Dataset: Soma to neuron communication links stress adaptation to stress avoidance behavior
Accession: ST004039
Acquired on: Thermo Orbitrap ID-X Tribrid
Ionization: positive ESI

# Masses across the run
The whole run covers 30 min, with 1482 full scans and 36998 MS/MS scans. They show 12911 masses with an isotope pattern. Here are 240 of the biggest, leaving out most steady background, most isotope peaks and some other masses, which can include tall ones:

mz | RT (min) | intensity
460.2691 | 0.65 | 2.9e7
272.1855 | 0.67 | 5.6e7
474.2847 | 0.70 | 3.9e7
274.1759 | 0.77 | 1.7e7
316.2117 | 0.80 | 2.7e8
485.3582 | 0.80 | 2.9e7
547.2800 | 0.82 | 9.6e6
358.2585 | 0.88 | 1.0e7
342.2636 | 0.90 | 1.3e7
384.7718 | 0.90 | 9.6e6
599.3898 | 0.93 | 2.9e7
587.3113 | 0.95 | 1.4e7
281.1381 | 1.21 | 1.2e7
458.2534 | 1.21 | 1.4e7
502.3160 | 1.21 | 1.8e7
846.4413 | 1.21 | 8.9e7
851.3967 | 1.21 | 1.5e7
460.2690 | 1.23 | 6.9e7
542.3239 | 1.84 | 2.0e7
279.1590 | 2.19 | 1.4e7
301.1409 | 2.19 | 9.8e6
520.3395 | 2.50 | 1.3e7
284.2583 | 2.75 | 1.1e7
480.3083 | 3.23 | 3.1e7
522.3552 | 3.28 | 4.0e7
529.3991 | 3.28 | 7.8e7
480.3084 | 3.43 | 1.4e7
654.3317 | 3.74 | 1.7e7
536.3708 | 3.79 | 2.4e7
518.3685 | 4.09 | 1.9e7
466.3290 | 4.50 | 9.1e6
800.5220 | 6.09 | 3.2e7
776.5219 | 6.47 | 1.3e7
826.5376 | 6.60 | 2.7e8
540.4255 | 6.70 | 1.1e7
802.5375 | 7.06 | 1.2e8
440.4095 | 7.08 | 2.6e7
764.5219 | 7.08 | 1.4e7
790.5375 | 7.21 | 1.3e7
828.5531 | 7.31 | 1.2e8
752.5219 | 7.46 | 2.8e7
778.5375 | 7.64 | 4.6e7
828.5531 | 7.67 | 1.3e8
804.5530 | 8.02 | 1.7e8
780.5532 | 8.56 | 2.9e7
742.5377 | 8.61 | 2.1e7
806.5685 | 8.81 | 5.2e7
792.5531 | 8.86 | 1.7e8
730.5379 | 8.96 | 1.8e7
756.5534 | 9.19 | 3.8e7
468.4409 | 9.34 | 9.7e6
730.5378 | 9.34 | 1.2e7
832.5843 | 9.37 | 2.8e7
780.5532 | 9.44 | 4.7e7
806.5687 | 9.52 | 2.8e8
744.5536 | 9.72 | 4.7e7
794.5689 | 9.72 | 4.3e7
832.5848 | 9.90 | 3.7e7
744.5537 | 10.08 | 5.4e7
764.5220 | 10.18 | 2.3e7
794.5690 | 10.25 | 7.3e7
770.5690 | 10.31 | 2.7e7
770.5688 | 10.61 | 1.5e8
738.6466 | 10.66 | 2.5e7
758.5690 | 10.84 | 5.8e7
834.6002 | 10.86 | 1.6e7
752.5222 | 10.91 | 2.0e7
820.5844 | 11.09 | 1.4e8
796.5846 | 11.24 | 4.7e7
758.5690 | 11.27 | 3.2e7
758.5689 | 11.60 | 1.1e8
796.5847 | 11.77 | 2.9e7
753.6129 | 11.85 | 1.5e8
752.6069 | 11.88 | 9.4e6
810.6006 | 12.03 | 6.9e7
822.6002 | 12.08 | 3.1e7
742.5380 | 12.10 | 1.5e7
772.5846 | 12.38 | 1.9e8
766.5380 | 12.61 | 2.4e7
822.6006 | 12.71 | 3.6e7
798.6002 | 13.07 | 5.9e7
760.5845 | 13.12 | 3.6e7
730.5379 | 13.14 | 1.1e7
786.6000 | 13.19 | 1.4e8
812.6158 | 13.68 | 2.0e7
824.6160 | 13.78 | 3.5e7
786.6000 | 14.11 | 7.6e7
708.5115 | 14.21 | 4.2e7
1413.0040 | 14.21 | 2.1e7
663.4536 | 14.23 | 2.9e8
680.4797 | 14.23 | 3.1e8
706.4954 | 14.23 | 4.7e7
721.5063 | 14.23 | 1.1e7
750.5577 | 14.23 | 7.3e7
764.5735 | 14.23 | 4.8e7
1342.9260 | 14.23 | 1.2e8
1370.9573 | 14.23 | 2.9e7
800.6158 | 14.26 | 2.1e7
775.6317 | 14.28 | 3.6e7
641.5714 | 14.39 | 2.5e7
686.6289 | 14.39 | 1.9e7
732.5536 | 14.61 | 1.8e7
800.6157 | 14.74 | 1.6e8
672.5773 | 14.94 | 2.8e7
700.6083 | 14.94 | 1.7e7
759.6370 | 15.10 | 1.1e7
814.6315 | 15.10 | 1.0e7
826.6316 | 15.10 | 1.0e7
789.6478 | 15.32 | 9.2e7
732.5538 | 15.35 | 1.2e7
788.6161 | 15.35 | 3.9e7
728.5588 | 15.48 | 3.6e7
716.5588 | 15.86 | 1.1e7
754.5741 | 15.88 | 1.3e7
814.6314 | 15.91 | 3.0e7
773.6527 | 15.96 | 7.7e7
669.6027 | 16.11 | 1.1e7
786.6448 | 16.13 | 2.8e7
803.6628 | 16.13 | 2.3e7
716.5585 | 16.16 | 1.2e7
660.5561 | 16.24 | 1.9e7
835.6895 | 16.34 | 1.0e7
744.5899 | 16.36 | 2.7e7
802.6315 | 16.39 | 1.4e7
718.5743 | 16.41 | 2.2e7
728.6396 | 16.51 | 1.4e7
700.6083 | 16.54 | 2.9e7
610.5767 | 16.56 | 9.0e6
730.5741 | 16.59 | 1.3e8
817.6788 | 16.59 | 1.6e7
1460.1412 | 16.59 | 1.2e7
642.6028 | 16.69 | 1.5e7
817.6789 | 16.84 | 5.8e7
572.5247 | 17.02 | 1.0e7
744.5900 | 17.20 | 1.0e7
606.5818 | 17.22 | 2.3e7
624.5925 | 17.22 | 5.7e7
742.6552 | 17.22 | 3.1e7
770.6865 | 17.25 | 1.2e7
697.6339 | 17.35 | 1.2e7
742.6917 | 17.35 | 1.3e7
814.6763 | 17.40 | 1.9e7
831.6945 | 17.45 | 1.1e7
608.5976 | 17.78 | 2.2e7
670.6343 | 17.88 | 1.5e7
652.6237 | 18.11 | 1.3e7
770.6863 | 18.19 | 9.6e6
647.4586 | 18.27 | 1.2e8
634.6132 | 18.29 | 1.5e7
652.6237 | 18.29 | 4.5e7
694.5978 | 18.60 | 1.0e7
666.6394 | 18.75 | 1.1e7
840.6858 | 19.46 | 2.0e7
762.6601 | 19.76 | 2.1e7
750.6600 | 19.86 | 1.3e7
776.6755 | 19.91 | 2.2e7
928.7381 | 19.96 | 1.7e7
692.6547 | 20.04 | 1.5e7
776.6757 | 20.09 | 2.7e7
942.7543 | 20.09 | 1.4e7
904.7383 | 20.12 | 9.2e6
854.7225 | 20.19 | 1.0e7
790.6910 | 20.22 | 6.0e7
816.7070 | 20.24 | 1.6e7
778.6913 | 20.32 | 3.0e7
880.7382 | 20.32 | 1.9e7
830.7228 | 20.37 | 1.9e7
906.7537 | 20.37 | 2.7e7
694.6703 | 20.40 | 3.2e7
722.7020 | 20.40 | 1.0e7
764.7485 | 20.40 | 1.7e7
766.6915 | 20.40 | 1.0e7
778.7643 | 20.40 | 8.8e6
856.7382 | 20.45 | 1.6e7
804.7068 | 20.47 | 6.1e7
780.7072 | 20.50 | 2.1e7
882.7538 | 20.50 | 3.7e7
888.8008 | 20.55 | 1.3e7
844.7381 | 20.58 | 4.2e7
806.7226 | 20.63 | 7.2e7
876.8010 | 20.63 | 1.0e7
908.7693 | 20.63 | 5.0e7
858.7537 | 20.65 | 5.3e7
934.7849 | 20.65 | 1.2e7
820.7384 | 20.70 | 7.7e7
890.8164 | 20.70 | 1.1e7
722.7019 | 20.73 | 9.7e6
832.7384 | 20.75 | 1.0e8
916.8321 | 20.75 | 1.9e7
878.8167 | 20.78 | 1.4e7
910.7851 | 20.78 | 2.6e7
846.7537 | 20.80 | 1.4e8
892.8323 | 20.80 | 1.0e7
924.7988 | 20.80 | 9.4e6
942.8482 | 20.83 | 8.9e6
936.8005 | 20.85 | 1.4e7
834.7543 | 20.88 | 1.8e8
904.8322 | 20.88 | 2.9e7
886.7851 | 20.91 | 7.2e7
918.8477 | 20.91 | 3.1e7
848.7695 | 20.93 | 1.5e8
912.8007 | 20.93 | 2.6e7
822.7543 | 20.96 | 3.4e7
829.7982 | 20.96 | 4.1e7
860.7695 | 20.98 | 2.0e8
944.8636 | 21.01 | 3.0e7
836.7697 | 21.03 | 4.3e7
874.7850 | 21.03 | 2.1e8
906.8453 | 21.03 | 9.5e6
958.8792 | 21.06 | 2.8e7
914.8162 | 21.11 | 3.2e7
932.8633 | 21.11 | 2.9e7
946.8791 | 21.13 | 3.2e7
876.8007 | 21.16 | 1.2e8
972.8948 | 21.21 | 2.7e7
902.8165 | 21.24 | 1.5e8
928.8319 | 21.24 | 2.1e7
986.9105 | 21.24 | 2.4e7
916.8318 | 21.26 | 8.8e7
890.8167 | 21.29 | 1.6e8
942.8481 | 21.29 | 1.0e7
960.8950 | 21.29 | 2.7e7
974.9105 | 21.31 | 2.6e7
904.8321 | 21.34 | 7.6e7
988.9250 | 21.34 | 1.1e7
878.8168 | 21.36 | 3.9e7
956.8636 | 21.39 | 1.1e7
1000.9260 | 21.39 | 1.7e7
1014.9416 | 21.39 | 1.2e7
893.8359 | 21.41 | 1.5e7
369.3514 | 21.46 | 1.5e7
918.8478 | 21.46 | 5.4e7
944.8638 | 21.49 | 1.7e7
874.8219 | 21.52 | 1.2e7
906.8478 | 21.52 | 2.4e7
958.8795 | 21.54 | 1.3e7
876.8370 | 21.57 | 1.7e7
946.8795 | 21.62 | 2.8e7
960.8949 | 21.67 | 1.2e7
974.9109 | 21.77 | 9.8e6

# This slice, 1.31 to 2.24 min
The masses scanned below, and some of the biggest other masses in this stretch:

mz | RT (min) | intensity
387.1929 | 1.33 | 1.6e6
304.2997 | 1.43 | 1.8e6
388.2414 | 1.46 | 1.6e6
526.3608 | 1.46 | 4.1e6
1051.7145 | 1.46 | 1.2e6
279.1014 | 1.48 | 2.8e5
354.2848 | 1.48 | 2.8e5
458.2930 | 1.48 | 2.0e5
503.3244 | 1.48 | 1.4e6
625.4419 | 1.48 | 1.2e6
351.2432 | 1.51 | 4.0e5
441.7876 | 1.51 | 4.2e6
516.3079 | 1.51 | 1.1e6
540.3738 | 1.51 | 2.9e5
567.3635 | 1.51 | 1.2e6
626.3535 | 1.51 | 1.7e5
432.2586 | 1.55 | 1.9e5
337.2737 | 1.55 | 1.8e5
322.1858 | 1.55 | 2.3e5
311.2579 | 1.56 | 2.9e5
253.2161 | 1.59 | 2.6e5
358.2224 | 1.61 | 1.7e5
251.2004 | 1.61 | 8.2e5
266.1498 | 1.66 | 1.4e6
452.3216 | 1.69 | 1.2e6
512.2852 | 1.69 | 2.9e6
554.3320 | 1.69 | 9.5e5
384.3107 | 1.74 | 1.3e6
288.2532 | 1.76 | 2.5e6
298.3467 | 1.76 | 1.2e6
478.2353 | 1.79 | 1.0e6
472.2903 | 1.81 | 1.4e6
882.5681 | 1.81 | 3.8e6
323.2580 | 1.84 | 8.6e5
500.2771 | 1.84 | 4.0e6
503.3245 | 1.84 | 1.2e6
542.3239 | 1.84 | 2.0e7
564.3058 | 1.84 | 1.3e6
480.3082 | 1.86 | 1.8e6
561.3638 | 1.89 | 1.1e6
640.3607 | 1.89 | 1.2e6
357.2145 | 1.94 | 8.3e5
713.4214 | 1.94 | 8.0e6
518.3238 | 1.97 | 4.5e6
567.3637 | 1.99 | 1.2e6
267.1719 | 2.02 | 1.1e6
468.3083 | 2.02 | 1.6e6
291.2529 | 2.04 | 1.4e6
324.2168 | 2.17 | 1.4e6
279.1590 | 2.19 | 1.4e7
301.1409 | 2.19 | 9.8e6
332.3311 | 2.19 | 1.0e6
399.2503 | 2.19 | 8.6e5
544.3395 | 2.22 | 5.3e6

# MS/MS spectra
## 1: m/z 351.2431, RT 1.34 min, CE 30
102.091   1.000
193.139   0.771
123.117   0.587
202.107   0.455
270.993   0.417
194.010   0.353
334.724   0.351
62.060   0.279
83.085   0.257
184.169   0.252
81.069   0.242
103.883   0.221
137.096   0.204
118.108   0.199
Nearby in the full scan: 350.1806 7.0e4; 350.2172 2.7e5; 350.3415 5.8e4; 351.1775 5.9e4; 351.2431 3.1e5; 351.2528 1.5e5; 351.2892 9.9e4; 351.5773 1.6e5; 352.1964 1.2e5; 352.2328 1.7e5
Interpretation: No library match. No formula scored well. Fragments with one fitting formula: 137.096 C9H13O+, 102.091 C5H12NO+, 83.085 C6H11+, 81.069 C6H9+, 62.060 C2H8NO+. The spectrum may be mixed.

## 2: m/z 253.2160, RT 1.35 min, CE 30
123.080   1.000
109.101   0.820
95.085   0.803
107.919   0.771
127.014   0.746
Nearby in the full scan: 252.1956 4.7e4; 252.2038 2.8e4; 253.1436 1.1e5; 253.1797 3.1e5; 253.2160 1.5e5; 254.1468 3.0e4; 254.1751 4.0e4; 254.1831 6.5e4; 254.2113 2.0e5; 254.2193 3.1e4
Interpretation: Composition C16H29O2+; not identified further.
Peaks:
- 95.085: C7H11+ (C9H18O2 lost)
- 109.101: C8H13+ (C8H16O2 lost)
- 123.080: C8H11O+ (C8H18O lost)

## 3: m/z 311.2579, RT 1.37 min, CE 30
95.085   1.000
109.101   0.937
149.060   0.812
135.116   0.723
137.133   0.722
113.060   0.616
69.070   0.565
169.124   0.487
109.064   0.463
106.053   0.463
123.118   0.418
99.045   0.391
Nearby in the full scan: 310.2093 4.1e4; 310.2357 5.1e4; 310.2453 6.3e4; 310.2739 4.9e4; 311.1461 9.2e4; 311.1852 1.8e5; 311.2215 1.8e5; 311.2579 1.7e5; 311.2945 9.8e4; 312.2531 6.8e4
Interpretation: Best structure, with high confidence: S-Methoprene, COC(C)(C)CCCC(C)CC=CC(C)=CC(=O)OC(C)C (C19H34O3, [M+H]+). Likely class: Prenol lipids.
Candidates for C19H34O3 [M+H]+, with the chance of each:
- 0.93 S-Methoprene, COC(C)(C)CCCC(C)CC=CC(C)=CC(=O)OC(C)C
- 0.07 none of these
Peaks:
- 69.070: C5H9+
- 95.085: C7H11+
- 109.064: C7H9O+
- 109.101: C8H13+
- 113.060: C6H9O2+ (C13H26O lost)
- 135.116: C10H15+ (C9H20O3 lost)
- 137.133: C10H17+ (C9H18O3 lost)

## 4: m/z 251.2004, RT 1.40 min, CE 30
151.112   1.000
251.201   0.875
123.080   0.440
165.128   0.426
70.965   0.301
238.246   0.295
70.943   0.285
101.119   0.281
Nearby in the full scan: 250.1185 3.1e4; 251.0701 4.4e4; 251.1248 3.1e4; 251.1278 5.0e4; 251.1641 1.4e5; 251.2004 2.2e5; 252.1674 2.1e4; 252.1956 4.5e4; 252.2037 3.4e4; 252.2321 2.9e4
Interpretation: Composition C16H27O2+; not identified further.
Peaks:
- 123.080: C8H11O+ (C8H16O lost)
- 151.112: C10H15O+ (C6H12O lost)
- 165.128: C11H17O+ (C5H10O lost)
- 251.201: C16H27O2+ (precursor)

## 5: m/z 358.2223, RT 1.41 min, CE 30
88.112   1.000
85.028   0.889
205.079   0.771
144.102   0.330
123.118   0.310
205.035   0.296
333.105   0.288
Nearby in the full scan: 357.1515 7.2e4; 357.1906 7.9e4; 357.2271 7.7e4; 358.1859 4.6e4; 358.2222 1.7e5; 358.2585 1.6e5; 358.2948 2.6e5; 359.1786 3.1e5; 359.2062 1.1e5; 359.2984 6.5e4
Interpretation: Composition C18H32NO6+; not identified further. Likely class: Fatty Acyls.
Peaks:
- 85.028: C4H5O2+
- 88.112: C5H14N+
- 144.102: C7H14NO2+

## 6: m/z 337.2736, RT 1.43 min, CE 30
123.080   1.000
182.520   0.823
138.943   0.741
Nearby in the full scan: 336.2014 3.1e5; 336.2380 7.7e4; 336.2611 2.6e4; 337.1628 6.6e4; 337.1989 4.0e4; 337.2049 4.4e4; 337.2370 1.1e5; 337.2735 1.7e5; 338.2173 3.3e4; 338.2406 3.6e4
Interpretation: Composition C21H37O3+; not identified further. A better scan would help confirm this. Some main peaks are unassigned, so the spectrum may be mixed. The spectrum may be mixed.

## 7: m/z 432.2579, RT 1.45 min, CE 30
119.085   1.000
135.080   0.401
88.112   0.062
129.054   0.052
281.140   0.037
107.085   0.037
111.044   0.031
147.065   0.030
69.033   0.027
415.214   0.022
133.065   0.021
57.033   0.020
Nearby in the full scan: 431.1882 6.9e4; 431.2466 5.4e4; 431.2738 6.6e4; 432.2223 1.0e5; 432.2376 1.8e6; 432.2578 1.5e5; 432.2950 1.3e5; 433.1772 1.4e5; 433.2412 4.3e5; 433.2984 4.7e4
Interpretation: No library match. No formula scored well. Fragments with one fitting formula: 135.080 C9H11O+, 129.054 C6H9O3+, 119.085 C9H11+, 88.112 C5H14N+. The spectrum may be mixed.

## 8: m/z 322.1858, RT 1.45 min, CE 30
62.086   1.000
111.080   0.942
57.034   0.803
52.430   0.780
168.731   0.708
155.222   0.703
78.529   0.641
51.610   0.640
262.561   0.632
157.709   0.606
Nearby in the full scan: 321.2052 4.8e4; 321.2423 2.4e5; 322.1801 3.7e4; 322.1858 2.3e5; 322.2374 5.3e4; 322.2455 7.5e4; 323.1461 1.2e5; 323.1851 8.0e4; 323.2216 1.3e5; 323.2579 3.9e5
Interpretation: Ion formula probably C14H28NO7+. Another ion of the same compound would help confirm this. Some main peaks are unassigned, so the spectrum may be mixed. The spectrum may be mixed.

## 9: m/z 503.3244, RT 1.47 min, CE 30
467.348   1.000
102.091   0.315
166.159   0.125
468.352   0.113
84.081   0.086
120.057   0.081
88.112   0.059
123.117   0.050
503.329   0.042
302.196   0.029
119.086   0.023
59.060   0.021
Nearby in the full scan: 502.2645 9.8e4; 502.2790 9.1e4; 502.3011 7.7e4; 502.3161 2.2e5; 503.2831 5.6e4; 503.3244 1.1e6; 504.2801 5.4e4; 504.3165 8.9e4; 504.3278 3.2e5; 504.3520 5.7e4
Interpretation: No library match. Ranked ion formulas (unconfirmed): C26H48ClN2O5+, score 0.17. Precursor loses HCl to 467.348. Fragments with one fitting formula: 166.159 C11H20N+, 102.091 C5H12NO+, 88.112 C5H14N+, 84.081 C5H10N+.

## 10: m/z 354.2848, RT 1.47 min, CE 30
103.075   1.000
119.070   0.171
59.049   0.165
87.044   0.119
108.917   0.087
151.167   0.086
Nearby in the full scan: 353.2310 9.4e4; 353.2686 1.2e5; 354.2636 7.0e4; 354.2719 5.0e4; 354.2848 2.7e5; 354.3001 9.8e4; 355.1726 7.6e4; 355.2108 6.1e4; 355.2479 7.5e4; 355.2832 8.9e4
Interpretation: C17H40NO6+; most likely C17H36O6 as [M+NH4]+. No structure assigned. Likely class: Organooxygen compounds.
Candidates for C17H36O6 [M+NH4]+, with the chance of each:
- 0.42 CCCCOCCOCCOCOCCOCCOCCCC
- 0.58 none of these
Peaks:
- 59.049: C3H7O+
- 87.044: C4H7O2+
- 103.075: C5H11O2+
- 119.070: C5H11O3+

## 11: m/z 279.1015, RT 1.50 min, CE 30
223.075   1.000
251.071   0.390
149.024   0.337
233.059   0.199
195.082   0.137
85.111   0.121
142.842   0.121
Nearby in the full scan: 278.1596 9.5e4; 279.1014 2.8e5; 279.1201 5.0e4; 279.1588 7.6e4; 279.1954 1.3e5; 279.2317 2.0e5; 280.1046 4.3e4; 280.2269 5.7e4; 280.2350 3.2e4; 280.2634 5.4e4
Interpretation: Ion formula probably C18H15O3+. The call may need more than this one scan. The spectrum may be mixed.
Candidates for C18H14O3 [M+H]+, with the chance of each:
- 0.18 2-ethoxy-3-phenylnaphthalene-1,4-dione, CCOC1=C(c2ccccc2)C(=O)c2ccccc2C1=O
- 0.82 none of these
Peaks:
- 149.024: C8H5O3+ (C10H10 lost)
- 223.075: C15H11O2+ (C3H4O lost)
- 233.059: C16H9O2+ (C2H6O lost)

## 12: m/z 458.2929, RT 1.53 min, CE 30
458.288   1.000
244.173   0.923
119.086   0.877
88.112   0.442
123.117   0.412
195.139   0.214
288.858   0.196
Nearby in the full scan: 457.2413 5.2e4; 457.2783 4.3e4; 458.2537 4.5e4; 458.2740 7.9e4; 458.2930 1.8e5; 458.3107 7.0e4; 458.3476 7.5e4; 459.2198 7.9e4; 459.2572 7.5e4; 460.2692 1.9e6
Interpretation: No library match. Ranked ion formulas (unconfirmed): C24H44NO5S+, score 0.50. Under C24H44NO5S+: peaks explained: 244.173 C13H26NOS+, 123.117 C9H15+, 119.086 C9H11+, 88.112 C5H14N+. The spectrum may be mixed.

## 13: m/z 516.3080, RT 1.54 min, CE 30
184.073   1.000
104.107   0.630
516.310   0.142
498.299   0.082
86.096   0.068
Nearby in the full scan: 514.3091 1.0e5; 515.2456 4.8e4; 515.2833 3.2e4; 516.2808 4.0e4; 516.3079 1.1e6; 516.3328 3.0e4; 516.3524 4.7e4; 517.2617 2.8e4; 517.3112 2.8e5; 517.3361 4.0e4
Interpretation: lysophosphatidylcholine; LPC 18:4; C26H46NO7P; [M+H]+.
Peaks:
- 86.096: C5H12N+
- 104.107: C5H14NO+
- 184.073: C5H15NO4P+
- 516.310: C26H47NO7P+ (precursor)

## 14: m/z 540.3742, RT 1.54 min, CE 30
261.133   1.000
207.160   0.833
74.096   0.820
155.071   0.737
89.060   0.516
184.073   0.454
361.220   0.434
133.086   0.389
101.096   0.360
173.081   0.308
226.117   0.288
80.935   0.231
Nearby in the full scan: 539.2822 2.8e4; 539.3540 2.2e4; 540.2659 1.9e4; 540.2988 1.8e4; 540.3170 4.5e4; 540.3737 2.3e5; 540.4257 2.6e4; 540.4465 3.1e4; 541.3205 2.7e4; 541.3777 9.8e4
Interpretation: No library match. No formula scored well. Fragments with one fitting formula: 173.081 C8H13O4+, 133.086 C6H13O3+, 101.096 C6H13O+, 89.060 C4H9O2+, 74.096 C4H12N+. Possible markers: 133.086 (polyethylene glycol unit), 89.060 (polyethylene glycol unit).

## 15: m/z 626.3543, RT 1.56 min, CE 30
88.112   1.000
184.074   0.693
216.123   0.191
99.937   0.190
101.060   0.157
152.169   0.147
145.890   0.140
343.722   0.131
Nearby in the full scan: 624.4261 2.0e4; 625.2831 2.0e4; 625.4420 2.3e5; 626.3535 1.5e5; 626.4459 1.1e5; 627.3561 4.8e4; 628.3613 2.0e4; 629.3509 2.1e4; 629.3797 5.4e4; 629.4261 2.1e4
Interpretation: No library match. No formula scored well. Fragments with one fitting formula: 101.060 C5H9O2+, 88.112 C5H14N+.

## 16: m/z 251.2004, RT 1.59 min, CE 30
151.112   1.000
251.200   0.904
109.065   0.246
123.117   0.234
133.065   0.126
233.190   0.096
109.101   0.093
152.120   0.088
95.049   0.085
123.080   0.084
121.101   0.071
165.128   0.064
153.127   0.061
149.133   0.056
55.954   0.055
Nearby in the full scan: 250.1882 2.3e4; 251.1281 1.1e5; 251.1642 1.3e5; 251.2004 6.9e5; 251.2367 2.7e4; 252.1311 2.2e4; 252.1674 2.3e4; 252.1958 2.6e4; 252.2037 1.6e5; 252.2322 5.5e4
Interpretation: Composition C16H27O2+; not identified further.
Peaks:
- 95.049: C6H7O+ (C10H20O lost)
- 109.065: C7H9O+ (C9H18O lost)
- 109.101: C8H13+ (C8H14O2 lost)
- 121.101: C9H13+ (C7H14O2 lost)
- 123.080: C8H11O+ (C8H16O lost)
- 123.117: C9H15+ (C7H12O2 lost)
- 133.065: C9H9O+
- 149.133: C11H17+ (C5H10O2 lost)
- 151.112: C10H15O+ (C6H12O lost)
- 153.127: C10H17O+ (C6H10O lost)
- 165.128: C11H17O+ (C5H10O lost)
- 233.190: C16H25O+ (H2O lost)
- 251.200: C16H27O2+ (precursor)

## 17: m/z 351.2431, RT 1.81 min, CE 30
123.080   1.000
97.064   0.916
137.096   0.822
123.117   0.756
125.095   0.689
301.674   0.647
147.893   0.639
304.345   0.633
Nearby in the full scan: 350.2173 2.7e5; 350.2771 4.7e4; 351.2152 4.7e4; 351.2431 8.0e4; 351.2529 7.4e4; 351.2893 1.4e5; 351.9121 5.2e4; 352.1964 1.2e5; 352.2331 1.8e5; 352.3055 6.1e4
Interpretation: Ion formula probably C23H31N2O+. The spectrum may be mixed.
Candidates for C23H30N2O [M+H]+, with the chance of each:
- 0.13 CCCC(=O)N(c1ccccc1)C1CCN(CCc2ccccc2)CC1
- 0.87 none of these
Peaks:
- 97.064: C6H9O+
- 123.080: C8H11O+
- 123.117: C9H15+
- 137.096: C9H13O+

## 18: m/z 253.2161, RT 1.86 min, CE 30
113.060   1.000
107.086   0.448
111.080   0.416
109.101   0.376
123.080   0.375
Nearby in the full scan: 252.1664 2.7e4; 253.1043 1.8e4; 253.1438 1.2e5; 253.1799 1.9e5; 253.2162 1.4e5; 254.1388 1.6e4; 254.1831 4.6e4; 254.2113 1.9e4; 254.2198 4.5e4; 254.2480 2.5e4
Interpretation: Composition C16H29O2+; not identified further.
Peaks:
- 107.086: C8H11+ (C8H18O2 lost)
- 109.101: C8H13+ (C8H16O2 lost)
- 111.080: C7H11O+ (C9H18O lost)
- 113.060: C6H9O2+ (C10H20 lost)
- 123.080: C8H11O+ (C8H18O lost)

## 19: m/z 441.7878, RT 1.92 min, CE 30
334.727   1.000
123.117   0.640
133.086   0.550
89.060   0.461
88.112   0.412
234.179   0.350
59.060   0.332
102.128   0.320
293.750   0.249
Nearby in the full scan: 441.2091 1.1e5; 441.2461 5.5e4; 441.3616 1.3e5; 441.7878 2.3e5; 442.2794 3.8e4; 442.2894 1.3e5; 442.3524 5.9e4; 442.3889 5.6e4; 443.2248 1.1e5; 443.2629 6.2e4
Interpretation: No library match. No formula scored well. Fragments with one fitting formula: 133.086 C6H13O3+, 123.117 C9H15+, 89.060 C4H9O2+, 88.112 C5H14N+, 59.060 C2H7N2+. Possible markers: 133.086 (polyethylene glycol unit), 89.060 (polyethylene glycol unit). The spectrum may be mixed.

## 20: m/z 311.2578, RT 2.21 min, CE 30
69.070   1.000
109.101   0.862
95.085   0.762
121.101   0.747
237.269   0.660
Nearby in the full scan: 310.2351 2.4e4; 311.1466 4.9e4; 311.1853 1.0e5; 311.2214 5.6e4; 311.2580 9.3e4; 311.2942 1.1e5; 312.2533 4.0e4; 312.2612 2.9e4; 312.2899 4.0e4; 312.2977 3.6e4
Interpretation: Composition C19H35O3+; not identified further. Possibly formed in the source.
Peaks:
- 69.070: C5H9+
- 95.085: C7H11+
- 109.101: C8H13+
- 121.101: C9H13+ (C10H22O3 lost)

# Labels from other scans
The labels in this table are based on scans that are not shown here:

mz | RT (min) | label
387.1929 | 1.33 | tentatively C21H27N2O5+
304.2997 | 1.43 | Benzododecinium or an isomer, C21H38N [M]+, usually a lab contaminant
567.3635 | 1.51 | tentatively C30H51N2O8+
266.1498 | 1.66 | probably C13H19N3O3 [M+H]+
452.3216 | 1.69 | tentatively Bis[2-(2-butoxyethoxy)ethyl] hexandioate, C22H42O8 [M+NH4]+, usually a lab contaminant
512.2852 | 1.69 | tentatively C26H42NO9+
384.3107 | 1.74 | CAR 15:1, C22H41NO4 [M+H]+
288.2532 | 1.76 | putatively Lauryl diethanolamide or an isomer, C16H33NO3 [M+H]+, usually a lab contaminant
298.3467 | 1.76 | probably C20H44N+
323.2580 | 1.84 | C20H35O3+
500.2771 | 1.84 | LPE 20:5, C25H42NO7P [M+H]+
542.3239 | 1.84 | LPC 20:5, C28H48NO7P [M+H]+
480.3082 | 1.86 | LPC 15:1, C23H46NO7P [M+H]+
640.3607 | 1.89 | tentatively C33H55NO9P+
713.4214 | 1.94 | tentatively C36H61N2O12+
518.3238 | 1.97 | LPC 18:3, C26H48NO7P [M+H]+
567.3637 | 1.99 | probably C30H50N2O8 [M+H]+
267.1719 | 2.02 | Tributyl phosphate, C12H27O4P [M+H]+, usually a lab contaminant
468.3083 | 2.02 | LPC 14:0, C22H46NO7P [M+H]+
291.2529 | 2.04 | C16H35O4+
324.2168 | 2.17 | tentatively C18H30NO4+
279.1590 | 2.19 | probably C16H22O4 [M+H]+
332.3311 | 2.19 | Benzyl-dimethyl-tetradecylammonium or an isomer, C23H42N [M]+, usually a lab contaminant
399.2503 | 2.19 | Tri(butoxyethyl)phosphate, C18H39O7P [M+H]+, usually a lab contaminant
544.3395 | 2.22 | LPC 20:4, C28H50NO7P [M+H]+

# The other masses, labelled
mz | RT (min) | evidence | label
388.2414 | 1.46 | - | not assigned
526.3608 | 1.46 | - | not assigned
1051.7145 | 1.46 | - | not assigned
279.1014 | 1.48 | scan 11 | tentatively C18H15O3+ (the spectrum may be mixed)
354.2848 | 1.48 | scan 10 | probably C17H36O6 [M+NH4]+
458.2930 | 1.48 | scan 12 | not assigned
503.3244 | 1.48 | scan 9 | not assigned
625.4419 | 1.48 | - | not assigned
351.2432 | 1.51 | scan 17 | tentatively C23H31N2O+ (the spectrum may be mixed)
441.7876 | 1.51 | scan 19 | not assigned
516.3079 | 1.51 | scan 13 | LPC 18:4, C26H46NO7P [M+H]+
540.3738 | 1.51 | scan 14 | not assigned
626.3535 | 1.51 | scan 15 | not assigned
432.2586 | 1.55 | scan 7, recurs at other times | not assigned (perhaps background, or a peak's tail)
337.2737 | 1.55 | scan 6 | probably C21H37O3+ (the spectrum may be mixed)
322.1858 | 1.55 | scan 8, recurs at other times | tentatively C14H28NO7+ (the spectrum may be mixed) (perhaps background, or a peak's tail)
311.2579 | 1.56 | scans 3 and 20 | S-Methoprene, C19H34O3 [M+H]+
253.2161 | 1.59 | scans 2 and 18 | C16H29O2+
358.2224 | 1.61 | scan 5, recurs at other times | C18H32NO6+ (perhaps background, or a peak's tail)
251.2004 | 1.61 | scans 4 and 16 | C16H27O2+
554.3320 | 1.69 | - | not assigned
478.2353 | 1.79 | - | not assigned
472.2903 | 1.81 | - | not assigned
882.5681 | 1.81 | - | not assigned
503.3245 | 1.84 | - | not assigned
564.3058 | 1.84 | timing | probably [M+Na]+ of the molecule that gives 542.3239 (LPC 20:5)
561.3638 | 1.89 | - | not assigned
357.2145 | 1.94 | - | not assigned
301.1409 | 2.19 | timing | probably [M+Na]+ of the molecule that gives 279.1590 (C16H22O4)

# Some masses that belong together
- At 1.84 min, 2 masses probably come from one molecule, LPC 20:5 (C28H48NO7P): 542.3239 [M+H]+ and 564.3058 [M+Na]+.
- At 2.19 min, 2 masses probably come from one molecule, C16H22O4: 279.1590 [M+H]+ and 301.1409 [M+Na]+.